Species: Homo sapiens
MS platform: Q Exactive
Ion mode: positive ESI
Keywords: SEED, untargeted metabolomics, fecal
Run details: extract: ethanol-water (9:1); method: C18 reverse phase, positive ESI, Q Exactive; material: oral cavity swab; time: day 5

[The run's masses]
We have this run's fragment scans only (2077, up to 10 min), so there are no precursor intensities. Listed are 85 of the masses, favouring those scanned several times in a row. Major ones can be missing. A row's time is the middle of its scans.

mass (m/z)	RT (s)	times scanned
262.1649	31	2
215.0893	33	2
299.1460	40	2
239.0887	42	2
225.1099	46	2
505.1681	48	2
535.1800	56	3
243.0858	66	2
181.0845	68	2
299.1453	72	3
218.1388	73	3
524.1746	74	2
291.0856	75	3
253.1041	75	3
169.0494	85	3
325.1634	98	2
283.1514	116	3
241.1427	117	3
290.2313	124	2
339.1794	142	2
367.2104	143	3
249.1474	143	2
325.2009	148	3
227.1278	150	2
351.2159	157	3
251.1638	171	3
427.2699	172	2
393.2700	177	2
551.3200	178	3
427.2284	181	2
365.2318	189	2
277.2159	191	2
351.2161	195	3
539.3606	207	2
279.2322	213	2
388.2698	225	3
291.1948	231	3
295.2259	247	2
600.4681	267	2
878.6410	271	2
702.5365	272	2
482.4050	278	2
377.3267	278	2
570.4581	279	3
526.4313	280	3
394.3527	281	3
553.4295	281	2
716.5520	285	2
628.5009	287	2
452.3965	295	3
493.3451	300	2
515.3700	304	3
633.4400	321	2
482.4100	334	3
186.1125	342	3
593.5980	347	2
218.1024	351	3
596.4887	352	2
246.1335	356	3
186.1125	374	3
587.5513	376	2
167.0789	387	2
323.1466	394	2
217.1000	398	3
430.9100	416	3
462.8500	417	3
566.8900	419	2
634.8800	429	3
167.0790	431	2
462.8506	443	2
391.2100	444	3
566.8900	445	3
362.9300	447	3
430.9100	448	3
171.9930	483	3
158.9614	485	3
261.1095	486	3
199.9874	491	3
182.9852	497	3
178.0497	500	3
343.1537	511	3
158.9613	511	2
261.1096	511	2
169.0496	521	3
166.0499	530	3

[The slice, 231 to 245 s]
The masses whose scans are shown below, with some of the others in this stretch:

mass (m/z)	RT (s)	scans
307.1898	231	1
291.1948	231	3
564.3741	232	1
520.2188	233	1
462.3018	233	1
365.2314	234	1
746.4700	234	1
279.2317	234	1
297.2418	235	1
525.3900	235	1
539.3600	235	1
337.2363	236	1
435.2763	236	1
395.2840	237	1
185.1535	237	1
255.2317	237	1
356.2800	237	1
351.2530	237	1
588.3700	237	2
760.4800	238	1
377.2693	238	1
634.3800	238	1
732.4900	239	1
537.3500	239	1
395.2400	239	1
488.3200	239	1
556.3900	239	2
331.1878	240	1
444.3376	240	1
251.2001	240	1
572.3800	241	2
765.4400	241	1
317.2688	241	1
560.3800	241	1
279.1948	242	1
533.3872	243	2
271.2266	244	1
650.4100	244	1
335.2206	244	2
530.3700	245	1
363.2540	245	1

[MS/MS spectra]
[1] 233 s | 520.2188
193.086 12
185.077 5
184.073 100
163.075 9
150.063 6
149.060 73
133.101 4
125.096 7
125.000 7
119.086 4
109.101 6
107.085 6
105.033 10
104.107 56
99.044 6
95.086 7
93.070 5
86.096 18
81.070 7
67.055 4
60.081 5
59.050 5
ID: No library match. No formula scored well. Low-mass fragments fit 109.101 C8H13+, 107.085 C8H11+, 104.107 C5H14NO+, 99.044 C5H7O2+, 95.086 C7H11+, 93.070 C7H9+, 86.096 C5H12N+, 81.070 C6H9+, 59.050 C3H7O+. Commonly read as 104.107 (choline), though other structures fit.

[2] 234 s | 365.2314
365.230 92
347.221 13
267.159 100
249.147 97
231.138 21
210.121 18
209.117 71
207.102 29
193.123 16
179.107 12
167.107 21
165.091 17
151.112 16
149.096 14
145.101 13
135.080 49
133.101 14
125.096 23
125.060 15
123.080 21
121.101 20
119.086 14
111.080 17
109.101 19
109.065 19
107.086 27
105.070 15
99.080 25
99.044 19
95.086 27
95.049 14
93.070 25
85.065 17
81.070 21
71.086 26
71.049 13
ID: Ion formula C21H33O5+; adduct and structure open. A better scan would help confirm this. Confidence 0.92.
Peaks: 365.230: precursor; 347.221: C21H31O4+ (loss of H2O); 267.159: C15H23O4+ (loss of C6H10O); 231.138: C15H19O2+; 209.117: C12H17O3+; 207.102: C12H15O3+; 193.123: C12H17O2+; 179.107: C11H15O2+; 167.107: C10H15O2+; 165.091: C10H13O2+; 151.112: C10H15O+; 145.101: C11H13+; 125.060: C7H9O2+; 119.086: C9H11+; 111.080: C7H11O+; 109.101: C8H13+; 109.065: C7H9O+; 107.086: C8H11+; 105.070: C8H9+; 99.080: C6H11O+; 99.044: C5H7O2+; 95.086: C7H11+; 95.049: C6H7O+; 93.070: C7H9+; 85.065: C5H9O+; 81.070: C6H9+; 71.086: C5H11+; 71.049: C4H7O+

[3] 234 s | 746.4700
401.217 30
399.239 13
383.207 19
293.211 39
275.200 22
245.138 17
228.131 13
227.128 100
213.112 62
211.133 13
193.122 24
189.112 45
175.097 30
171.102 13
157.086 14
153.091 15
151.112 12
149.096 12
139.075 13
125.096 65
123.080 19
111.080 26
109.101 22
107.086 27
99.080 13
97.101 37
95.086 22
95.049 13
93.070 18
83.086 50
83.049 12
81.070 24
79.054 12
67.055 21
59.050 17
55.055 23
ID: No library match. Tentative formulas, best first: C38H68NO13+ 0.22. Low-mass fragments fit 171.102 C9H15O3+, 157.086 C8H13O3+, 151.112 C10H15O+, 111.080 C7H11O+, 109.101 C8H13+, 107.086 C8H11+, 99.080 C6H11O+, 97.101 C7H13+, 95.086 C7H11+, 93.070 C7H9+, 83.086 C6H11+, 83.049 C5H7O+, 81.070 C6H9+, 79.054 C6H7+, 67.055 C5H7+, 59.050 C3H7O+, 55.055 C4H7+.

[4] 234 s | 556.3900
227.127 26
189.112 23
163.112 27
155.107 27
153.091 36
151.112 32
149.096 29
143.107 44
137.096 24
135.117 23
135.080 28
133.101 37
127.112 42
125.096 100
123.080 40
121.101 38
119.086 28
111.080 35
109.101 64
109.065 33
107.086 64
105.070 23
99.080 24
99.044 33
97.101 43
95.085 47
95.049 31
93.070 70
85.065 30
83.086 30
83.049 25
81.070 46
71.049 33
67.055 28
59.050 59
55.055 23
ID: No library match. Tentative formulas, best first: C36H50N3O2+ 0.13. Low-mass fragments fit 163.112 C11H15O+, 155.107 C9H15O2+, 151.112 C10H15O+, 143.107 C8H15O2+, 137.096 C9H13O+, 135.117 C10H15+, 127.112 C8H15O+, 119.086 C9H11+, 109.101 C8H13+, 109.065 C7H9O+, 107.086 C8H11+, 105.070 C8H9+, 99.080 C6H11O+, 99.044 C5H7O2+, 97.101 C7H13+, 95.085 C7H11+, 93.070 C7H9+, 85.065 C5H9O+, 83.086 C6H11+, 83.049 C5H7O+, 81.070 C6H9+, 71.049 C4H7O+, 67.055 C5H7+, 59.050 C3H7O+, 55.055 C4H7+.

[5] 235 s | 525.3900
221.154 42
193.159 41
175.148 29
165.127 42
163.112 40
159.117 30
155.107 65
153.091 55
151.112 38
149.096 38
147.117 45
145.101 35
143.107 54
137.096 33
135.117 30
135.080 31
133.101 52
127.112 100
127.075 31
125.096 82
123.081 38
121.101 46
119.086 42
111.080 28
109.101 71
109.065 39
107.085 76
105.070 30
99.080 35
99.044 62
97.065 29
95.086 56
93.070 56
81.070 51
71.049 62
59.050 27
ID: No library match. Tentative formulas, best first: C27H58O7P+ 0.12. Low-mass fragments fit 159.117 C12H15+, 151.112 C10H15O+, 147.117 C11H15+, 145.101 C11H13+, 137.096 C9H13O+, 135.117 C10H15+, 127.112 C8H15O+, 119.086 C9H11+, 111.080 C7H11O+, 109.101 C8H13+, 109.065 C7H9O+, 107.085 C8H11+, 105.070 C8H9+, 99.080 C6H11O+, 95.086 C7H11+, 93.070 C7H9+, 81.070 C6H9+, 71.049 C4H7O+, 59.050 C3H7O+.

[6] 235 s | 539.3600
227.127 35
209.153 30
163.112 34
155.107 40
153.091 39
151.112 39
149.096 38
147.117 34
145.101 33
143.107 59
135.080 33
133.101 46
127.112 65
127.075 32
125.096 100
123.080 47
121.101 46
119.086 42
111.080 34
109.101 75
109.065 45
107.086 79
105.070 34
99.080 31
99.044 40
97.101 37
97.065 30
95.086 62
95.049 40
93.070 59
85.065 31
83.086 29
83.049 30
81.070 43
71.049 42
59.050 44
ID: Tentative composition C30H51O8+. Confidence 0.88.
Peaks: 227.127: C12H19O4+; 209.153: C13H21O2+; 163.112: C11H15O+; 155.107: C9H15O2+; 153.091: C9H13O2+; 151.112: C10H15O+; 147.117: C11H15+; 145.101: C11H13+; 143.107: C8H15O2+; 127.112: C8H15O+; 127.075: C7H11O2+; 119.086: C9H11+; 111.080: C7H11O+; 109.101: C8H13+; 109.065: C7H9O+; 107.086: C8H11+; 105.070: C8H9+; 99.080: C6H11O+; 99.044: C5H7O2+; 97.101: C7H13+; 97.065: C6H9O+; 95.086: C7H11+; 95.049: C6H7O+; 93.070: C7H9+; 85.065: C5H9O+; 83.086: C6H11+; 83.049: C5H7O+; 81.070: C6H9+; 71.049: C4H7O+; 59.050: C3H7O+

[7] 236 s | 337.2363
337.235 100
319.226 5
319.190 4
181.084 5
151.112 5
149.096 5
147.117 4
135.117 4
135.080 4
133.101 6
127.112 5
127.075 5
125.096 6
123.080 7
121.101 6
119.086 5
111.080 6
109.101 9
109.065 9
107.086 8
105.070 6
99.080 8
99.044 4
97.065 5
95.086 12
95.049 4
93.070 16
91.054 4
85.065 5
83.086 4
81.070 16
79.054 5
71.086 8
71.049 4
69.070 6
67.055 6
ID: A weak lead: FA 18:1;O2, C18H34O4, [M+Na]+. Confidence 0.53.
Peaks: 337.235: precursor; 181.084: C8H14NaO3+; 151.112: C10H15O+; 147.117: C11H15+; 135.117: C10H15+; 127.112: C8H15O+; 127.075: C7H11O2+; 119.086: C9H11+; 111.080: C7H11O+; 109.101: C8H13+; 109.065: C7H9O+; 107.086: C8H11+; 105.070: C8H9+; 99.080: C6H11O+; 99.044: C5H7O2+; 97.065: C6H9O+; 95.086: C7H11+; 95.049: C6H7O+; 93.070: C7H9+; 91.054: C7H7+; 85.065: C5H9O+; 83.086: C6H11+; 81.070: C6H9+; 79.054: C6H7+; 71.086: C5H11+; 71.049: C4H7O+; 69.070: C5H9+; 67.055: C5H7+

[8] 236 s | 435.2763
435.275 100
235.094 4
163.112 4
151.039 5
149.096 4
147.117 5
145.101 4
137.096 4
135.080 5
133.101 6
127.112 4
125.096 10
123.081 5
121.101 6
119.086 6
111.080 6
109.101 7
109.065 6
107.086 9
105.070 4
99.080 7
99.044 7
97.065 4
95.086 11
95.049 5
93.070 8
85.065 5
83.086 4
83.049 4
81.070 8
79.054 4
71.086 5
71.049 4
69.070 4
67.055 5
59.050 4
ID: Tentative composition C25H39O6+. Another ion of the same compound would help confirm this. Confidence 0.55.
Peaks: 435.275: precursor; 163.112: C11H15O+; 151.039: C8H7O3+; 147.117: C11H15+; 145.101: C11H13+; 137.096: C9H13O+; 127.112: C8H15O+; 119.086: C9H11+; 111.080: C7H11O+; 109.101: C8H13+; 109.065: C7H9O+; 107.086: C8H11+; 105.070: C8H9+; 99.080: C6H11O+; 99.044: C5H7O2+; 97.065: C6H9O+; 95.086: C7H11+; 95.049: C6H7O+; 93.070: C7H9+; 85.065: C5H9O+; 83.086: C6H11+; 83.049: C5H7O+; 81.070: C6H9+; 79.054: C6H7+; 71.086: C5H11+; 71.049: C4H7O+; 69.070: C5H9+; 67.055: C5H7+; 59.050: C3H7O+

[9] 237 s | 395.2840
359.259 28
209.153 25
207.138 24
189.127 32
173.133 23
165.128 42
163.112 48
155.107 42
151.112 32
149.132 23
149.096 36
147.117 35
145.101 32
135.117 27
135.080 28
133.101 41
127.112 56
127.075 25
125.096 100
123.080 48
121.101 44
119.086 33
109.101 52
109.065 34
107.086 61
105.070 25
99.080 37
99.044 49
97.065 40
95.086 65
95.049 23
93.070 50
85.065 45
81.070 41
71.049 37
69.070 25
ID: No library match. No formula scored well. Low-mass fragments fit 173.133 C13H17+, 165.128 C11H17O+, 163.112 C11H15O+, 151.112 C10H15O+, 149.132 C11H17+, 147.117 C11H15+, 145.101 C11H13+, 135.117 C10H15+, 119.086 C9H11+, 109.101 C8H13+, 109.065 C7H9O+, 107.086 C8H11+, 105.070 C8H9+, 99.044 C5H7O2+, 97.065 C6H9O+, 95.086 C7H11+, 95.049 C6H7O+, 93.070 C7H9+, 85.065 C5H9O+, 81.070 C6H9+, 71.049 C4H7O+, 69.070 C5H9+.

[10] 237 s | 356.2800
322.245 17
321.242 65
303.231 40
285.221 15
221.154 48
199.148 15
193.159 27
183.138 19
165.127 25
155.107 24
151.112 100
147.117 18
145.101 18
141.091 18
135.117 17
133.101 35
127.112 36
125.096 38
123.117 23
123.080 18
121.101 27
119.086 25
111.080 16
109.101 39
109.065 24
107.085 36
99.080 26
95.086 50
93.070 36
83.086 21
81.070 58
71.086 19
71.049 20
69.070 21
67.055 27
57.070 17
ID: Ion C20H38NO4+, likely [M+NH4]+ of C20H34O4; structure open. Confidence 0.85.
Peaks: 321.242: C20H33O3+ (loss of H2O + NH3); 303.231: C20H31O2+ (loss of 2 H2O + NH3); 285.221: C20H29O+; 193.159: C13H21O+; 183.138: C11H19O2+; 165.127: C11H17O+; 155.107: C9H15O2+; 151.112: C10H15O+; 147.117: C11H15+; 145.101: C11H13+; 141.091: C8H13O2+; 135.117: C10H15+; 127.112: C8H15O+; 123.117: C9H15+; 119.086: C9H11+; 111.080: C7H11O+; 109.101: C8H13+; 109.065: C7H9O+; 107.085: C8H11+; 99.080: C6H11O+; 95.086: C7H11+; 93.070: C7H9+; 83.086: C6H11+; 81.070: C6H9+; 71.086: C5H11+; 71.049: C4H7O+; 69.070: C5H9+; 67.055: C5H7+; 57.070: C4H9+

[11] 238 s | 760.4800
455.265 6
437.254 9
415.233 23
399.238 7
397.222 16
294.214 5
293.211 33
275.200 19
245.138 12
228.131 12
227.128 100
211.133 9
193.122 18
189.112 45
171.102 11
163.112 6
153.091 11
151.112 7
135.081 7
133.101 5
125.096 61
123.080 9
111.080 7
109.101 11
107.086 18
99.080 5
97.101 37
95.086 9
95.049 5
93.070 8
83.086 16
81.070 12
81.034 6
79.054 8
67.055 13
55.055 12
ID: Ion C39H70NO13+, likely [M+NH4]+ of C39H66O13; structure open. Confidence 0.87.
Peaks: 455.265: C24H39O8+; 437.254: C24H37O7+; 415.233: C21H35O8+; 399.238: C21H35O7+; 397.222: C21H33O7+; 293.211: C18H29O3+; 275.200: C18H27O2+; 245.138: C12H21O5+; 227.128: C12H19O4+; 211.133: C12H19O3+; 193.122: C12H17O2+; 189.112: C9H17O4+; 171.102: C9H15O3+; 163.112: C11H15O+; 153.091: C9H13O2+; 151.112: C10H15O+; 111.080: C7H11O+; 109.101: C8H13+; 107.086: C8H11+; 99.080: C6H11O+; 97.101: C7H13+; 95.086: C7H11+; 95.049: C6H7O+; 93.070: C7H9+; 83.086: C6H11+; 81.070: C6H9+; 81.034: C5H5O+; 79.054: C6H7+; 67.055: C5H7+; 55.055: C4H7+

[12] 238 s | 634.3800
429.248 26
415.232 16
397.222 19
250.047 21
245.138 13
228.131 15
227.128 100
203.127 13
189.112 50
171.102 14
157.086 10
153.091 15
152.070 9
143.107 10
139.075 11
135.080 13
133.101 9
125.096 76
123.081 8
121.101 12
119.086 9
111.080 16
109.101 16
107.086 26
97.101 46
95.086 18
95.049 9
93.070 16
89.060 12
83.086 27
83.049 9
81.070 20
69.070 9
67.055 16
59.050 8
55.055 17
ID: Ion C31H56NO12+, likely [M+NH4]+ of C31H52O12; structure open. Confidence 0.82.
Peaks: 429.248: C22H37O8+; 415.232: C21H35O8+; 397.222: C21H33O7+; 250.047: C12H10O6+•; 245.138: C12H21O5+; 227.128: C12H19O4+; 203.127: C10H19O4+; 189.112: C9H17O4+; 171.102: C9H15O3+; 157.086: C8H13O3+; 153.091: C9H13O2+; 152.070: C8H10NO2+; 143.107: C8H15O2+; 139.075: C8H11O2+; 119.086: C9H11+; 111.080: C7H11O+; 109.101: C8H13+; 107.086: C8H11+; 97.101: C7H13+; 95.086: C7H11+; 95.049: C6H7O+; 93.070: C7H9+; 89.060: C4H9O2+; 83.086: C6H11+; 83.049: C5H7O+; 81.070: C6H9+; 69.070: C5H9+; 67.055: C5H7+; 59.050: C3H7O+; 55.055: C4H7+

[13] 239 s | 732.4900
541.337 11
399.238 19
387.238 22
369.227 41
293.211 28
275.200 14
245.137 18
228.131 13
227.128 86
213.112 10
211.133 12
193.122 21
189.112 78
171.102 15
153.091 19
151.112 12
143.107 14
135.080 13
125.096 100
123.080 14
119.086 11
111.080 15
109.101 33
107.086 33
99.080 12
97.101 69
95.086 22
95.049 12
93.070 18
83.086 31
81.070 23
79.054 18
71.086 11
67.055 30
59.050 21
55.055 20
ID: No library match. Tentative formulas, best first: C38H70NO12+ 0.47. Low-mass fragments fit 171.102 C9H15O3+, 143.107 C8H15O2+, 119.086 C9H11+, 111.080 C7H11O+, 109.101 C8H13+, 107.086 C8H11+, 99.080 C6H11O+, 97.101 C7H13+, 95.086 C7H11+, 93.070 C7H9+, 83.086 C6H11+, 81.070 C6H9+, 79.054 C6H7+, 71.086 C5H11+, 67.055 C5H7+, 59.050 C3H7O+, 55.055 C4H7+.

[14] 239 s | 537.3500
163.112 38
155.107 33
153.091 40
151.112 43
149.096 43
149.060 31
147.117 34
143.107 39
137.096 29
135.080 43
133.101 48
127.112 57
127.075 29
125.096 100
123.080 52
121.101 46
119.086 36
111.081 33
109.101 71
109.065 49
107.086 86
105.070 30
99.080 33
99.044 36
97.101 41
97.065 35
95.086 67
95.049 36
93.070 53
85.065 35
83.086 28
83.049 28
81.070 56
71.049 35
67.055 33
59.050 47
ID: Tentative composition C29H49N2O7+. Another ion of the same compound would help confirm this. Confidence 0.73.
Peaks: 163.112: C11H15O+; 155.107: C9H15O2+; 153.091: C9H13O2+; 151.112: C10H15O+; 149.060: C9H9O2+; 147.117: C11H15+; 143.107: C8H15O2+; 137.096: C9H13O+; 127.112: C8H15O+; 127.075: C7H11O2+; 119.086: C9H11+; 111.081: C7H11O+; 109.101: C8H13+; 109.065: C7H9O+; 107.086: C8H11+; 105.070: C8H9+; 99.080: C6H11O+; 99.044: C5H7O2+; 97.101: C7H13+; 97.065: C6H9O+; 95.086: C7H11+; 95.049: C6H7O+; 93.070: C7H9+; 85.065: C5H9O+; 83.086: C6H11+; 83.049: C5H7O+; 81.070: C6H9+; 71.049: C4H7O+; 67.055: C5H7+; 59.050: C3H7O+

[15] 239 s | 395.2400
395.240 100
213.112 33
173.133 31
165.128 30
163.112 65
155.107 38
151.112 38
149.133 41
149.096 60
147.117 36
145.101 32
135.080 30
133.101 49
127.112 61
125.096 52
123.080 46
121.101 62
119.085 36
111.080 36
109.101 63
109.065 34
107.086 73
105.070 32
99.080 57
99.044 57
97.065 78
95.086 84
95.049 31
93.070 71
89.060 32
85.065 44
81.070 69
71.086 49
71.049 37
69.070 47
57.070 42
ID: Tentative composition C20H36NaO6+. Another ion of the same compound would help confirm this. Confidence 0.81.
Peaks: 395.240: precursor; 213.112: C11H17O4+; 173.133: C13H17+; 165.128: C11H17O+; 163.112: C11H15O+; 155.107: C9H15O2+; 151.112: C10H15O+; 149.133: C11H17+; 147.117: C11H15+; 145.101: C11H13+; 127.112: C8H15O+; 119.085: C9H11+; 111.080: C7H11O+; 109.101: C8H13+; 109.065: C7H9O+; 107.086: C8H11+; 105.070: C8H9+; 99.080: C6H11O+; 99.044: C5H7O2+; 97.065: C6H9O+; 95.086: C7H11+; 95.049: C6H7O+; 93.070: C7H9+; 89.060: C4H9O2+; 85.065: C5H9O+; 81.070: C6H9+; 71.086: C5H11+; 71.049: C4H7O+; 69.070: C5H9+; 57.070: C4H9+

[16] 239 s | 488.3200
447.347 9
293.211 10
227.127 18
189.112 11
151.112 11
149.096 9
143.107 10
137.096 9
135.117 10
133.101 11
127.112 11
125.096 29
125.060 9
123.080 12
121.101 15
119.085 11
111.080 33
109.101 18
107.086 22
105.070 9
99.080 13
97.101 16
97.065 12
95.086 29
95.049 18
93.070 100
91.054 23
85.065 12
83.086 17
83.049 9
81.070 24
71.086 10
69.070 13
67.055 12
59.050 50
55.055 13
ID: C25H46NO8+ fits the precursor's mass; [M+NH4]+ of C25H42O8. Structure not assigned.
Peaks: 293.211: C18H29O3+; 227.127: C12H19O4+; 189.112: C9H17O4+; 151.112: C10H15O+; 143.107: C8H15O2+; 137.096: C9H13O+; 135.117: C10H15+; 127.112: C8H15O+; 125.060: C7H9O2+; 119.085: C9H11+; 111.080: C7H11O+; 109.101: C8H13+; 107.086: C8H11+; 105.070: C8H9+; 99.080: C6H11O+; 97.101: C7H13+; 97.065: C6H9O+; 95.086: C7H11+; 95.049: C6H7O+; 93.070: C7H9+; 91.054: C7H7+; 85.065: C5H9O+; 83.086: C6H11+; 83.049: C5H7O+; 81.070: C6H9+; 71.086: C5H11+; 69.070: C5H9+; 67.055: C5H7+; 59.050: C3H7O+; 55.055: C4H7+

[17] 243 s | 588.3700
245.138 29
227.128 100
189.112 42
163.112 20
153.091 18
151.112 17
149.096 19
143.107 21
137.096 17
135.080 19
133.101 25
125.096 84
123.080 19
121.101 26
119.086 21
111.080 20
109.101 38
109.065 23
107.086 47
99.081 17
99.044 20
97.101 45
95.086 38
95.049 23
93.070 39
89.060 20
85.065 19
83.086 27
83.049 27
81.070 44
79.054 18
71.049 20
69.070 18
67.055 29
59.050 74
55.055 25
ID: Ion C30H54NO10+, likely [M+NH4]+ of C30H50O10; structure open. Confidence 0.86.
Peaks: 245.138: C12H21O5+; 227.128: C12H19O4+; 189.112: C9H17O4+; 163.112: C11H15O+; 153.091: C9H13O2+; 151.112: C10H15O+; 143.107: C8H15O2+; 137.096: C9H13O+; 119.086: C9H11+; 111.080: C7H11O+; 109.101: C8H13+; 109.065: C7H9O+; 107.086: C8H11+; 99.081: C6H11O+; 99.044: C5H7O2+; 97.101: C7H13+; 95.086: C7H11+; 95.049: C6H7O+; 93.070: C7H9+; 89.060: C4H9O2+; 85.065: C5H9O+; 83.086: C6H11+; 83.049: C5H7O+; 81.070: C6H9+; 79.054: C6H7+; 71.049: C4H7O+; 69.070: C5H9+; 67.055: C5H7+; 59.050: C3H7O+; 55.055: C4H7+

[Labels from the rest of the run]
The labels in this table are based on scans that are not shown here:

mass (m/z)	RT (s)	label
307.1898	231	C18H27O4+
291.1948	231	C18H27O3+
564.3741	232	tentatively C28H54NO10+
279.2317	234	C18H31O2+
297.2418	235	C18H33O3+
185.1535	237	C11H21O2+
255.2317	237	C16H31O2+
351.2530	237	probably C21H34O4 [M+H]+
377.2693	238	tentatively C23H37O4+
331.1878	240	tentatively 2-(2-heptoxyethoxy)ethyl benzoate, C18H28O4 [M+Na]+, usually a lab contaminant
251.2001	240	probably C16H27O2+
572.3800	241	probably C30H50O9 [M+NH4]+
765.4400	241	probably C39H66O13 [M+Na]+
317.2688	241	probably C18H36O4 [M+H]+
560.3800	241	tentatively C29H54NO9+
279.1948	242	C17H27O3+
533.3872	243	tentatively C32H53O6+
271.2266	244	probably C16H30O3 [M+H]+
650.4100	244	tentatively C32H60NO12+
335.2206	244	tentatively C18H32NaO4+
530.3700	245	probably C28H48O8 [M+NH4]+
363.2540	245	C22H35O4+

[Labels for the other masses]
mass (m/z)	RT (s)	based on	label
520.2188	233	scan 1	unknown
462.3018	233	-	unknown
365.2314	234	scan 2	probably C21H33O5+
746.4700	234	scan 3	unknown
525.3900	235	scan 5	unknown
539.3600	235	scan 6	tentatively C30H51O8+
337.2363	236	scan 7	tentatively FA 18:1;O2, C18H34O4 [M+Na]+
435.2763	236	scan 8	tentatively C25H39O6+
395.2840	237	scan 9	unknown
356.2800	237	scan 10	probably C20H34O4 [M+NH4]+
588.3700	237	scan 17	probably C30H50O10 [M+NH4]+
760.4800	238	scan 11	probably C39H66O13 [M+NH4]+
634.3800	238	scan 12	probably C31H52O12 [M+NH4]+
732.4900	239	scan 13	unknown
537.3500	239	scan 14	tentatively C29H49N2O7+
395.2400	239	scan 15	tentatively C20H36NaO6+
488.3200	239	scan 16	probably C25H42O8 [M+NH4]+
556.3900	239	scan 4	unknown
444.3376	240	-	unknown